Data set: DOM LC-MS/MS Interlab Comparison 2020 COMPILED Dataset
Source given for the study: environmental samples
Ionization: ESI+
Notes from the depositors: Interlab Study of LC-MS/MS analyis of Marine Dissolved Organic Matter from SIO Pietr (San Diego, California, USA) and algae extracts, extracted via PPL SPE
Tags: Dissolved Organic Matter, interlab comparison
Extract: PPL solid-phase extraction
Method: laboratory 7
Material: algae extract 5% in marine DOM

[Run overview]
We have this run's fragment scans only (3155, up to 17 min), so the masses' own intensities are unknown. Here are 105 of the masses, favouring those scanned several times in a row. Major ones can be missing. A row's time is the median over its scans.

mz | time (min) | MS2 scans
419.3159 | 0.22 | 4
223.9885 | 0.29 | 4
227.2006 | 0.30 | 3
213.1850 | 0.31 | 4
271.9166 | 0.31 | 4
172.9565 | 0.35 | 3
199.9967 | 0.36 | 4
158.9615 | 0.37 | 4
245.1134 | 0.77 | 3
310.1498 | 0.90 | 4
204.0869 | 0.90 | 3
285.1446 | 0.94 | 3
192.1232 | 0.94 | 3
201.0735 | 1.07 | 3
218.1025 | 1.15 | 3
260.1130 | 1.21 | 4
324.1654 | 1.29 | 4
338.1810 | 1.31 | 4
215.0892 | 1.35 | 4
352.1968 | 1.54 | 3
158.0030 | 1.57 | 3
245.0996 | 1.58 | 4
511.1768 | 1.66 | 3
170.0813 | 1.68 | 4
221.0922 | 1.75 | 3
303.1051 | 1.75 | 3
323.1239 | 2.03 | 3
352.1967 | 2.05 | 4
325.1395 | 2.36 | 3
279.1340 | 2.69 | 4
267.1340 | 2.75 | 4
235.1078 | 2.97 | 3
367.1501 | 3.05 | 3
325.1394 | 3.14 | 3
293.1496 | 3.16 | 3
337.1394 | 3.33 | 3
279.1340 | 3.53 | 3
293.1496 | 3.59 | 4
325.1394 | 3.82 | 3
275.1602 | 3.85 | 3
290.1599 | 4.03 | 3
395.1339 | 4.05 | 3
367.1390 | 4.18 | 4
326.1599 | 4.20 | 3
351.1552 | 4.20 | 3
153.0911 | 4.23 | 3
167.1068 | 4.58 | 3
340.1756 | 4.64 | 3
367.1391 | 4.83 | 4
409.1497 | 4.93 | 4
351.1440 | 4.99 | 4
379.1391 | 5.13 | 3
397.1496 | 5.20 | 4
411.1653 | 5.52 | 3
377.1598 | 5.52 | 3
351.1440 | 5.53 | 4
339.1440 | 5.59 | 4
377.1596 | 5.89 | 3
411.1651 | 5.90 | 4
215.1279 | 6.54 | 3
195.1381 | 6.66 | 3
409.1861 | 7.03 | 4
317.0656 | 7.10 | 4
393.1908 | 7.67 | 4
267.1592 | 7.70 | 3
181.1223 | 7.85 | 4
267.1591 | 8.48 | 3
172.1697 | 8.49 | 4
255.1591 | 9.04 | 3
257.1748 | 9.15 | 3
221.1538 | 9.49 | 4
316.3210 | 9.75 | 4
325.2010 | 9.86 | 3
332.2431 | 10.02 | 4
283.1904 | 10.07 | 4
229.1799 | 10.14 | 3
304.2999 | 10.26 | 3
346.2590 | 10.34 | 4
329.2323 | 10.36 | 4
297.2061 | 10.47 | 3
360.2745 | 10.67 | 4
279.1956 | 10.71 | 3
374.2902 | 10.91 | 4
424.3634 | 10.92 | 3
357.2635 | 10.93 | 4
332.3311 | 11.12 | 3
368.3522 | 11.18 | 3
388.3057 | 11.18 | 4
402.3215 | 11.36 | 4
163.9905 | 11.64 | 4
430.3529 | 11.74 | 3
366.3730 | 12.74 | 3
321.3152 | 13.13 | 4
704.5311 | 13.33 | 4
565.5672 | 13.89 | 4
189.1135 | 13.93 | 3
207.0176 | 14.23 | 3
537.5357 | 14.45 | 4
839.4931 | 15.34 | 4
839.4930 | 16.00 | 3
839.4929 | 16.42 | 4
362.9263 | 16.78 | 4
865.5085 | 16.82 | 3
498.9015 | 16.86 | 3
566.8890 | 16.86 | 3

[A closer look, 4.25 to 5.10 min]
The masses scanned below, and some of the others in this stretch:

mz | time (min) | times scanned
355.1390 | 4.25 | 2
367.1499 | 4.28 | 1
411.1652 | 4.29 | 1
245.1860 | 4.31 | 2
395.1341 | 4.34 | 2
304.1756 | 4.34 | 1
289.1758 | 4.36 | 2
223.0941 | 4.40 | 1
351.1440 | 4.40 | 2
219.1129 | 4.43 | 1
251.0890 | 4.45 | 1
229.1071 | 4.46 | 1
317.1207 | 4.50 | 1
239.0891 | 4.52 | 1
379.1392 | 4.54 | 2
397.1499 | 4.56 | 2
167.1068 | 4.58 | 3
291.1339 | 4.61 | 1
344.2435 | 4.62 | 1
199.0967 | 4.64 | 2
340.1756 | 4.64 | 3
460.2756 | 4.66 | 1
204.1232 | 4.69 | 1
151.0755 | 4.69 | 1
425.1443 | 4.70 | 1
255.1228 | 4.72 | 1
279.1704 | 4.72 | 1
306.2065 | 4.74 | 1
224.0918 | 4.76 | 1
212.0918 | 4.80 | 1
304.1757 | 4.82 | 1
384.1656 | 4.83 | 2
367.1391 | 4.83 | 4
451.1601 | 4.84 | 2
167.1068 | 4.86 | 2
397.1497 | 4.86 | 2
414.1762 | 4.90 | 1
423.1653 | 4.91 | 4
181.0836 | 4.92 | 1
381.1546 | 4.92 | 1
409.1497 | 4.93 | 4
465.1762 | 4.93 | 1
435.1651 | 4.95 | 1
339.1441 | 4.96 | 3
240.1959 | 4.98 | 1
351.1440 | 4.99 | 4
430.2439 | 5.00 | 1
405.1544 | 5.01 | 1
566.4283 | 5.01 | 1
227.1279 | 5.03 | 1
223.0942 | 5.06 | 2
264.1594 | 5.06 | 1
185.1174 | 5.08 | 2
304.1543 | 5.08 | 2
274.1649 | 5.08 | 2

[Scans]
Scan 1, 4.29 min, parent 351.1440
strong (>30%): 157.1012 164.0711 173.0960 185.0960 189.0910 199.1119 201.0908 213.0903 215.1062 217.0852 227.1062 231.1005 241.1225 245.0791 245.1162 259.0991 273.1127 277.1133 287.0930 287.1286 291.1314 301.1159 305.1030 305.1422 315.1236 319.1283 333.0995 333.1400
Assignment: Precursor loses 2 H2O to 315.1236, C2H6O to 305.1030, CH2O2 + H2O to 287.1286, C6H10O5 to 189.0910. Formula: undetermined. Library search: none.

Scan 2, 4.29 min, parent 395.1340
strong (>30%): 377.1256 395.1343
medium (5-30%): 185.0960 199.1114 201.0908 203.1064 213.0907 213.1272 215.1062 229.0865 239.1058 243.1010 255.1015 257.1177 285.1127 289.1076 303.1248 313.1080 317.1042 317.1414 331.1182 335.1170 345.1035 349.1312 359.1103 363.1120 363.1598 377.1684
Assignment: Precursor loses H2O to 377.1256, CH2O2 + H2O to 331.1182. Formula: undetermined. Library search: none.

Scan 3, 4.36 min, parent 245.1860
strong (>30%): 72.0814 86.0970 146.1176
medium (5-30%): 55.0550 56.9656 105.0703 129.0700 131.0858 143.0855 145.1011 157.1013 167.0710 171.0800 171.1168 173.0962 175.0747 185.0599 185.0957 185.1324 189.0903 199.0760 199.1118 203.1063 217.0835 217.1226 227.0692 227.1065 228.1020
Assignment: Likely formula C12H24N2O3 ([M+H]+, ion C12H25N2O3+). Class: Carboxylic acids and derivatives. This scan alone may not settle the call.
Peaks: 55.0550 C4H7+ | 72.0814 C4H10N+ | 86.0970 C5H12N+ | 105.0703 C8H9+ | 129.0700 C10H9+ | 131.0858 C10H11+ | 145.1011 C11H13+ | 146.1176 C7H16NO2+ loss of C5H9NO

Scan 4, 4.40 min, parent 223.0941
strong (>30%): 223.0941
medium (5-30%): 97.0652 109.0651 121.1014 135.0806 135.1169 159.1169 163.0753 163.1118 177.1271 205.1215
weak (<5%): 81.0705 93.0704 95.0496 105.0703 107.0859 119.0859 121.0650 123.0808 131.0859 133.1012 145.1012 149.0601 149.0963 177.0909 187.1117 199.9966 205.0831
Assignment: Likely formula C10H16O4 ([M+Na]+, ion C10H16NaO4+).
Peaks: 81.0705 C6H9+ | 93.0704 C7H9+ | 95.0496 C6H7O+ | 97.0652 C6H9O+ | 105.0703 C8H9+ | 107.0859 C8H11+ | 109.0651 C7H9O+ | 119.0859 C9H11+ | 121.0650 C8H9O+ | 121.1014 C9H13+ | 123.0808 C8H11O+ | 131.0859 C10H11+ | 135.0806 C9H11O+ | 149.0601 C9H9O2+ | 149.0963 C10H13O+ | 163.0753 C10H11O2+ | 223.0941 C10H16NaO4+ precursor

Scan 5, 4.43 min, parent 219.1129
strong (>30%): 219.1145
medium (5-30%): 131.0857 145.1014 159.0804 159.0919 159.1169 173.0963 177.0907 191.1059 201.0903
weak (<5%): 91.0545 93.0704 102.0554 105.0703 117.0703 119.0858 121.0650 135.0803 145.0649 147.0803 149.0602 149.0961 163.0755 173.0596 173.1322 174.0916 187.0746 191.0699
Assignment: Likely formula C12H14N2O2 ([M+H]+, ion C12H15N2O2+).
Peaks: 91.0545 C7H7+ | 93.0704 C7H9+ | 102.0554 C4H8NO2+ | 105.0703 C8H9+ | 117.0703 C9H9+ | 119.0858 C9H11+ | 121.0650 C8H9O+ loss of C4H6N2O | 131.0857 C10H11+ loss of C2H4N2O2 | 135.0803 C9H11O+ loss of C3H4N2O | 145.0649 C10H9O+ loss of C2H6N2O | 145.1014 C11H13+ loss of CH2N2O2 | 147.0803 C10H11O+ loss of C2H4N2O | 149.0602 C9H9O2+ loss of C3H6N2 | 149.0961 C10H13O+ loss of C2H2N2O | 159.0804 C11H11O+ loss of CH4N2O | 159.0919 C10H11N2+ loss of C2H4O2 | 163.0755 C10H11O2+ loss of C2H4N2 | 173.0596 C11H9O2+ loss of CH6N2 | 174.0916 C11H12NO+ loss of CH3NO | 177.0907 C11H13O2+ loss of CH2N2 | 219.1145 C12H15N2O2+ precursor

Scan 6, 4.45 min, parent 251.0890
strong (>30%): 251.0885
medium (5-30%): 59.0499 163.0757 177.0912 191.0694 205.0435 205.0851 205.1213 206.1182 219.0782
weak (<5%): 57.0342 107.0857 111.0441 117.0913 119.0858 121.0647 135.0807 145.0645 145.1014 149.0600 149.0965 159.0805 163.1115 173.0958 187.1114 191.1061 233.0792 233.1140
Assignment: Ion formula C11H16NaO5+; adduct and structure open. Another ion of the same compound would help confirm this.
Peaks: 57.0342 C3H5O+ | 59.0499 C3H7O+ | 107.0857 C8H11+ | 111.0441 C6H7O2+ | 117.0913 C6H13O2+ | 119.0858 C9H11+ | 121.0647 C8H9O+ | 135.0807 C9H11O+ | 145.0645 C10H9O+ | 149.0600 C9H9O2+ | 149.0965 C10H13O+ | 159.0805 C11H11O+ | 163.0757 C10H11O2+ | 177.0912 C11H13O2+ | 191.0694 C9H12NaO3+ loss of C2H4O2 | 205.0851 C10H14NaO3+ loss of CH2O2 | 233.0792 C11H14NaO4+ loss of H2O | 251.0885 C11H16NaO5+ precursor

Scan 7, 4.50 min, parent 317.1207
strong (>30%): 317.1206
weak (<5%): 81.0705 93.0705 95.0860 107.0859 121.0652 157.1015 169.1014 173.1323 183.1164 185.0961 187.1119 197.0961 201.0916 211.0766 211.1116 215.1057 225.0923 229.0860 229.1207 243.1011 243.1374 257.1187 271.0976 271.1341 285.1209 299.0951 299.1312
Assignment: Reads as calcium adduct ion (CaC12H25N2O3S+).

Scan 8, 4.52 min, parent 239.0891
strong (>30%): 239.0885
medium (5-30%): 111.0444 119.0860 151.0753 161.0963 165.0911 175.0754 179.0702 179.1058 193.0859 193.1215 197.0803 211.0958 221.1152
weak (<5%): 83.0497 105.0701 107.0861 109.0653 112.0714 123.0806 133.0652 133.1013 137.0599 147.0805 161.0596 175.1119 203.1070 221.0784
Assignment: Ion formula C10H16NaO5+; adduct and structure open. Another ion of the same compound would help confirm this.
Peaks: 83.0497 C5H7O+ | 105.0701 C8H9+ | 107.0861 C8H11+ | 109.0653 C7H9O+ | 111.0444 C6H7O2+ | 119.0860 C9H11+ | 123.0806 C8H11O+ | 133.0652 C9H9O+ | 137.0599 C8H9O2+ | 147.0805 C10H11O+ | 151.0753 C9H11O2+ | 161.0596 C10H9O2+ | 165.0911 C10H13O2+ | 179.0702 C10H11O3+ | 221.0784 C10H14NaO4+ loss of H2O | 239.0885 C10H16NaO5+ precursor

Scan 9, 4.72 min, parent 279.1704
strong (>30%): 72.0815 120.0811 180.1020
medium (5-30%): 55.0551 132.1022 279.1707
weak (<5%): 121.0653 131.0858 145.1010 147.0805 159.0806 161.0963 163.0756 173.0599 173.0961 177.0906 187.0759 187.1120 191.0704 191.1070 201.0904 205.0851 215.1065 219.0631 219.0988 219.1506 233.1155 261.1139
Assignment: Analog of Valylphenylalanine (CC(C)C(N)C(=O)NC(Cc1ccccc1)C(=O)O); mass difference +14.0157, +CH2. Formula C15H22N2O3, [M+H]+. The link is tentative.
Peaks: 72.0815 C4H10N+ | 120.0811 C8H10N+ | 121.0653 C8H9O+ | 163.0756 C10H11O2+ | 180.1020 C10H14NO2+ loss of C5H9NO | 279.1707 C15H23N2O3+ precursor

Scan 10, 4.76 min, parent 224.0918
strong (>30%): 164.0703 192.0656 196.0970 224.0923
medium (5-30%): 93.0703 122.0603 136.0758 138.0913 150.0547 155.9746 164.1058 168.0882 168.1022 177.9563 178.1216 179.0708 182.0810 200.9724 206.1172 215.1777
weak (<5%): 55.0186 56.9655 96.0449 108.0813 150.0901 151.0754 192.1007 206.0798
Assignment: Ion formula C11H14NO4+; adduct and structure open.
Peaks: 55.0186 C3H3O+ | 93.0703 C7H9+ | 96.0449 C5H6NO+ | 108.0813 C7H10N+ | 122.0603 C7H8NO+ | 136.0758 C8H10NO+ loss of C3H4O3 | 138.0913 C8H12NO+ loss of C3H2O3 | 150.0547 C8H8NO2+ loss of C3H6O2 | 151.0754 C9H11O2+ loss of C2H3NO2 | 164.0703 C9H10NO2+ loss of C2H4O2 | 168.1022 C9H14NO2+ loss of C2O2 | 179.0708 C10H11O3+ loss of CH3NO | 182.0810 C9H12NO3+ loss of C2H2O | 192.0656 C10H10NO3+ loss of CH4O | 196.0970 C10H14NO3+ loss of CO | 224.0923 C11H14NO4+ precursor

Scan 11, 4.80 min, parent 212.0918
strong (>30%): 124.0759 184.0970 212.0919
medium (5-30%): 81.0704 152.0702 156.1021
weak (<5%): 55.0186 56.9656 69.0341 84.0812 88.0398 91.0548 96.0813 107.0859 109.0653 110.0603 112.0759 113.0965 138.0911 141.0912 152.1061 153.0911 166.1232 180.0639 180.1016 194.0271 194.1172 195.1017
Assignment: Ion formula C10H14NO4+; adduct and structure open.
Peaks: 81.0704 C6H9+ | 124.0759 C7H10NO+ loss of C3H4O3 | 141.0912 C8H13O2+ loss of C2HNO2 | 152.0702 C8H10NO2+ loss of C2H4O2 | 156.1021 C8H14NO2+ loss of C2O2 | 184.0970 C9H14NO3+ loss of CO | 212.0919 C10H14NO4+ precursor

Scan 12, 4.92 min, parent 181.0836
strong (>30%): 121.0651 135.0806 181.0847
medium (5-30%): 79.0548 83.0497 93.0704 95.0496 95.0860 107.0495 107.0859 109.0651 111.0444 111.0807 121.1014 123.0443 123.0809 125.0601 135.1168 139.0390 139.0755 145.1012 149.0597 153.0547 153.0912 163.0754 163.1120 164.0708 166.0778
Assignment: Ion formula probably C8H14NaO3+.
Peaks: 79.0548 C6H7+ | 83.0497 C5H7O+ loss of C3H7NaO2 | 93.0704 C7H9+ | 95.0496 C6H7O+ | 95.0860 C7H11+ loss of CH3NaO3 | 107.0495 C7H7O+ | 107.0859 C8H11+ | 109.0651 C7H9O+ | 111.0444 C6H7O2+ | 111.0807 C7H11O+ loss of CH3NaO2 | 121.0651 C8H9O+ | 123.0809 C8H11O+ | 125.0601 C7H9O2+ | 139.0755 C8H11O2+ | 181.0847 C8H14NaO3+ precursor

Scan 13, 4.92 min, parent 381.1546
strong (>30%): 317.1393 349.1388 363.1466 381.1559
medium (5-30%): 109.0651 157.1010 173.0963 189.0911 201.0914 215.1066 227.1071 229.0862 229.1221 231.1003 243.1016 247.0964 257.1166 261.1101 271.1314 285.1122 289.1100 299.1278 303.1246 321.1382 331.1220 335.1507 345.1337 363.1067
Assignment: Likely formula C19H24O8 ([M+H]+, ion C19H25O8+).
Peaks: 109.0651 C7H9O+ | 157.1010 C12H13+ | 173.0963 C12H13O+ | 189.0911 C12H13O2+ | 201.0914 C13H13O2+ | 215.1066 C14H15O2+ | 227.1071 C15H15O2+ | 229.0862 C14H13O3+ | 229.1221 C15H17O2+ | 243.1016 C15H15O3+ | 247.0964 C14H15O4+ | 285.1122 C17H17O4+ | 299.1278 C18H19O4+ | 303.1246 C17H19O5+ loss of C2H6O3 | 317.1393 C18H21O5+ loss of CH2O2 + H2O | 335.1507 C18H23O6+ loss of CH2O2 | 345.1337 C19H21O6+ loss of 2 H2O | 381.1559 C19H25O8+ precursor

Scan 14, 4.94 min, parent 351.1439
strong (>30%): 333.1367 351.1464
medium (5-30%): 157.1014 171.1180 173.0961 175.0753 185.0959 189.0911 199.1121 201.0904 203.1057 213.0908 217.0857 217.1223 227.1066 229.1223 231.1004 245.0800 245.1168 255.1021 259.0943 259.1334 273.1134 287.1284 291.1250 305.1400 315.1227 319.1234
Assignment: Likely formula C18H22O7 ([M+H]+, ion C18H23O7+).
Peaks: 157.1014 C12H13+ | 171.1180 C13H15+ | 173.0961 C12H13O+ | 175.0753 C11H11O2+ | 185.0959 C13H13O+ | 189.0911 C12H13O2+ | 199.1121 C14H15O+ | 213.0908 C14H13O2+ | 217.0857 C13H13O3+ | 217.1223 C14H17O2+ | 227.1066 C15H15O2+ | 229.1223 C15H17O2+ | 255.1021 C16H15O3+ | 259.1334 C16H19O3+ loss of C2H4O4 | 273.1134 C16H17O4+ loss of C2H6O3 | 287.1284 C17H19O4+ loss of CH2O2 + H2O | 305.1400 C17H21O5+ loss of CH2O2 | 351.1464 C18H23O7+ precursor

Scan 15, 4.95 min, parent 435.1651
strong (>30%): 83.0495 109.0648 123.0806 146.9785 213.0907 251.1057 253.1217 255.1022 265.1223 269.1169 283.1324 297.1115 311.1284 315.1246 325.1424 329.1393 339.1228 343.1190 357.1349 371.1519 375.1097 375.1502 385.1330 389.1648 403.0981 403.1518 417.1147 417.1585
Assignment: Ion formula probably C22H27O9+.

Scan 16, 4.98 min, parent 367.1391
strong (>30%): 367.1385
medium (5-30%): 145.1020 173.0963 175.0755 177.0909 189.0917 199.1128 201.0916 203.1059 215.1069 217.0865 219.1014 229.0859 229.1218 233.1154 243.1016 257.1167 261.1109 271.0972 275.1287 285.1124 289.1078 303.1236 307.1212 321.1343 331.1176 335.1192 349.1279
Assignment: Likely formula C18H22O8 ([M+H]+, ion C18H23O8+).
Peaks: 145.1020 C11H13+ | 173.0963 C12H13O+ | 175.0755 C11H11O2+ | 177.0909 C11H13O2+ | 189.0917 C12H13O2+ | 199.1128 C14H15O+ | 201.0916 C13H13O2+ | 215.1069 C14H15O2+ | 217.0865 C13H13O3+ | 219.1014 C13H15O3+ | 229.0859 C14H13O3+ | 243.1016 C15H15O3+ | 271.0972 C16H15O4+ | 275.1287 C16H19O4+ loss of C2H4O4 | 285.1124 C17H17O4+ | 289.1078 C16H17O5+ loss of C2H6O3 | 303.1236 C17H19O5+ loss of CH2O2 + H2O | 321.1343 C17H21O6+ loss of CH2O2 | 367.1385 C18H23O8+ precursor

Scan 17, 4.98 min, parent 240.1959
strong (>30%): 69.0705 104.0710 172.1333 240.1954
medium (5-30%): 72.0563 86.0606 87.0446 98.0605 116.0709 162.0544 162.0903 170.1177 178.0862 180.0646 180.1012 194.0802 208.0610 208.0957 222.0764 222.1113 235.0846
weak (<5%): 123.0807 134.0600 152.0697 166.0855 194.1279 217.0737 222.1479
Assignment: Likely formula C14H25NO2 ([M+H]+, ion C14H26NO2+).
Peaks: 69.0705 C5H9+ | 86.0606 C4H8NO+ | 87.0446 C4H7O2+ | 98.0605 C5H8NO+ | 104.0710 C4H10NO2+ | 116.0709 C5H10NO2+ | 170.1177 C9H16NO2+ loss of C5H10 | 172.1333 C9H18NO2+ loss of C5H8 | 240.1954 C14H26NO2+ precursor

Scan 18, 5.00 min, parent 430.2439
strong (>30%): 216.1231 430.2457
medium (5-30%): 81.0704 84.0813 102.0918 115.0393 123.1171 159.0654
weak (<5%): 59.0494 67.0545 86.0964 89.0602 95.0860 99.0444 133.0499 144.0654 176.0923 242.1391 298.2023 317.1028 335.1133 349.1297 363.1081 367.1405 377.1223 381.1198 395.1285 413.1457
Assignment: [M+H]+ of C21H35NO8; best candidate, uncertain: COC(=O)CCC(=O)OCCN1C(C)(C)CC(OC(=O)CCC(=O)OC)CC1(C)C.
Candidates for C21H35NO8 [M+H]+, with the chance of each: COC(=O)CCC(=O)OCCN1C(C)(C)CC(OC(=O)CCC(=O)OC)CC1(C)C 66% | other 34%
Peaks: 81.0704 C6H9+ | 84.0813 C5H10N+ | 102.0918 C5H12NO+ | 115.0393 C5H7O3+ | 123.1171 C9H15+ | 159.0654 C7H11O4+ | 216.1231 C10H18NO4+ | 242.1391 C12H20NO4+ | 430.2457 C21H36NO8+ precursor

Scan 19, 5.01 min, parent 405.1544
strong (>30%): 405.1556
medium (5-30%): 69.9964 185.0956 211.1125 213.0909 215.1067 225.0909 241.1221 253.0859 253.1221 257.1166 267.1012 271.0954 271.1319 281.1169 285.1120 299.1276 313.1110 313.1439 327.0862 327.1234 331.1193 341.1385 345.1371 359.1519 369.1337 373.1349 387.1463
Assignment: Ion formula C21H25O8+; adduct and structure open.

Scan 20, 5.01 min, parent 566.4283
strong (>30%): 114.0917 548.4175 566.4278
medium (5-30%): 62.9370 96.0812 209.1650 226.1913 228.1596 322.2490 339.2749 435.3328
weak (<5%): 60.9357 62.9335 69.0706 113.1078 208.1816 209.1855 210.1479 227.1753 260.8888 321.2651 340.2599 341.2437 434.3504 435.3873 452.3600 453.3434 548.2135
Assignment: [M+H]+ of C30H55N5O5; best candidate, uncertain: O=C1CCCCCNC(=O)CCCCCNC(=O)CCCCCNC(=O)CCCCCNC(=O)CCCCCN1.
Candidates for C30H55N5O5 [M+H]+, with the chance of each: O=C1CCCCCNC(=O)CCCCCNC(=O)CCCCCNC(=O)CCCCCNC(=O)CCCCCN1 58% | other 42%
Peaks: 96.0812 C6H10N+ | 113.1078 C6H13N2+ | 114.0917 C6H12NO+ | 208.1816 C12H22N3+ | 209.1650 C12H21N2O+ | 226.1913 C12H24N3O+ | 227.1753 C12H23N2O2+ | 228.1596 C12H22NO3+ | 322.2490 C18H32N3O2+ | 340.2599 C18H34N3O3+ | 341.2437 C18H33N2O4+ | 434.3504 C24H44N5O2+ | 548.4175 C30H54N5O4+ loss of H2O | 566.4278 C30H56N5O5+ precursor

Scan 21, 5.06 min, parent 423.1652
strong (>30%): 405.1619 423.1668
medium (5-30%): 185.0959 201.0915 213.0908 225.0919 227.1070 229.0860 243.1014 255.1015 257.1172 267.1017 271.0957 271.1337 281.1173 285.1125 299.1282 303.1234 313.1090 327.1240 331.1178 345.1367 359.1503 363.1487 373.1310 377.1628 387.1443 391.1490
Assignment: Likely formula C21H26O9 ([M+H]+, ion C21H27O9+).
Peaks: 185.0959 C13H13O+ | 201.0915 C13H13O2+ | 213.0908 C14H13O2+ | 225.0919 C15H13O2+ | 227.1070 C15H15O2+ | 229.0860 C14H13O3+ | 243.1014 C15H15O3+ | 255.1015 C16H15O3+ | 257.1172 C16H17O3+ | 271.1337 C17H19O3+ | 281.1173 C18H17O3+ | 285.1125 C17H17O4+ | 299.1282 C18H19O4+ | 303.1234 C17H19O5+ | 313.1090 C18H17O5+ | 327.1240 C19H19O5+ | 331.1178 C18H19O6+ loss of C3H8O3 | 359.1503 C20H23O6+ loss of CH2O2 + H2O | 387.1443 C21H23O7+ loss of 2 H2O | 423.1668 C21H27O9+ precursor

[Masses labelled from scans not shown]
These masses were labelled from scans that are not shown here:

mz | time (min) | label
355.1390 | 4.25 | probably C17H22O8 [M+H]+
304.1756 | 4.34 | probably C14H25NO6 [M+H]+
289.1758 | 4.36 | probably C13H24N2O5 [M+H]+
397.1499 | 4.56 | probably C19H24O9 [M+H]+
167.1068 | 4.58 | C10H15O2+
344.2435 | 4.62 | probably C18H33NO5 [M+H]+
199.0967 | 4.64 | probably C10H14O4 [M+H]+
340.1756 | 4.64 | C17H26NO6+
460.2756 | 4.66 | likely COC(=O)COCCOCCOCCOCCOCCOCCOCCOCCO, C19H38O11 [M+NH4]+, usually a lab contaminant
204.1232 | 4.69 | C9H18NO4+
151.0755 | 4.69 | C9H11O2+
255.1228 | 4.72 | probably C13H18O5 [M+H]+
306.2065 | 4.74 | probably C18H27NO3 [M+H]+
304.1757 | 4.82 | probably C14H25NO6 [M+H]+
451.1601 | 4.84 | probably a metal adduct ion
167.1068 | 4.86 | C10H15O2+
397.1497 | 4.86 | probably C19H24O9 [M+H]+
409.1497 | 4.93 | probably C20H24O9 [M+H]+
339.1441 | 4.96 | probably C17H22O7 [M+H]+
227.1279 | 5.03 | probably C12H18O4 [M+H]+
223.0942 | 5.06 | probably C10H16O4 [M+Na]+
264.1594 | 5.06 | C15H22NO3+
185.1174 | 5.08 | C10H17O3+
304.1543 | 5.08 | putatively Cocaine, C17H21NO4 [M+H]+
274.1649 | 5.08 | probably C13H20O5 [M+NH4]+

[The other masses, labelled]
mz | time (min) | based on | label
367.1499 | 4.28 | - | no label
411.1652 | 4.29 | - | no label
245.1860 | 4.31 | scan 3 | probably C12H24N2O3 [M+H]+
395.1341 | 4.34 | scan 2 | no label
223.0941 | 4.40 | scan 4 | probably C10H16O4 [M+Na]+
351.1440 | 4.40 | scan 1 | no label
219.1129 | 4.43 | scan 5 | probably C12H14N2O2 [M+H]+
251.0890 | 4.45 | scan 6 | probably C11H16NaO5+
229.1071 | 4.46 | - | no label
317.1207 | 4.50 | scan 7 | probably a calcium adduct ion
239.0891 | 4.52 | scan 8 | probably C10H16NaO5+
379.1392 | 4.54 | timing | probably [M+H-H2O]+ of the molecule that gives 397.1499 (C19H24O9)
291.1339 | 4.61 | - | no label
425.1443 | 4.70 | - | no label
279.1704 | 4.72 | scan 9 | probably C15H22N2O3 [M+H]+
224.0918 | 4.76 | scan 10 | C11H14NO4+
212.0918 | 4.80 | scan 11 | C10H14NO4+
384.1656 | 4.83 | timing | probably [M+NH4]+ of the molecule that gives 367.1391 (C18H22O8)
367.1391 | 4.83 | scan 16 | probably C18H22O8 [M+H]+
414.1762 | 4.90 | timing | probably [M+NH4]+ of the molecule that gives 397.1497 (C19H24O9)
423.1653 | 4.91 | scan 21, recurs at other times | probably C21H26O9 [M+H]+ (perhaps background, or a peak's tail)
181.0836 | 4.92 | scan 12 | tentatively C8H14NaO3+
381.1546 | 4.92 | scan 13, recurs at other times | probably C19H24O8 [M+H]+ (perhaps background, or a peak's tail)
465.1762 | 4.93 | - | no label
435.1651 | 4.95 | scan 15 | tentatively C22H27O9+
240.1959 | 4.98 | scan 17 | probably C14H25NO2 [M+H]+
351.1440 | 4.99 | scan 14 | probably C18H22O7 [M+H]+
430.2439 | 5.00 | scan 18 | tentatively COC(=O)CCC(=O)OCCN1C(C)(C)CC(OC(=O)CCC(=O)OC)CC1(C)C, C21H35NO8 [M+H]+, usually a lab contaminant
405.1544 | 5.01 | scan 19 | probably C21H25O8+
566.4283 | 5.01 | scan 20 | tentatively O=C1CCCCCNC(=O)CCCCCNC(=O)CCCCCNC(=O)CCCCCNC(=O)CCCCCN1, C30H55N5O5 [M+H]+, usually a lab contaminant

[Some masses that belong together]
- At 4.56 min, 2 masses probably come from one molecule, C19H24O9: 397.1499 [M+H]+ and 379.1392 [M+H-H2O]+.
- At 4.83 min, 2 masses probably come from one molecule, C18H22O8: 367.1391 [M+H]+ and 384.1656 [M+NH4]+.
- At 4.86 min, 2 masses probably come from one molecule, C19H24O9: 397.1497 [M+H]+ and 414.1762 [M+NH4]+.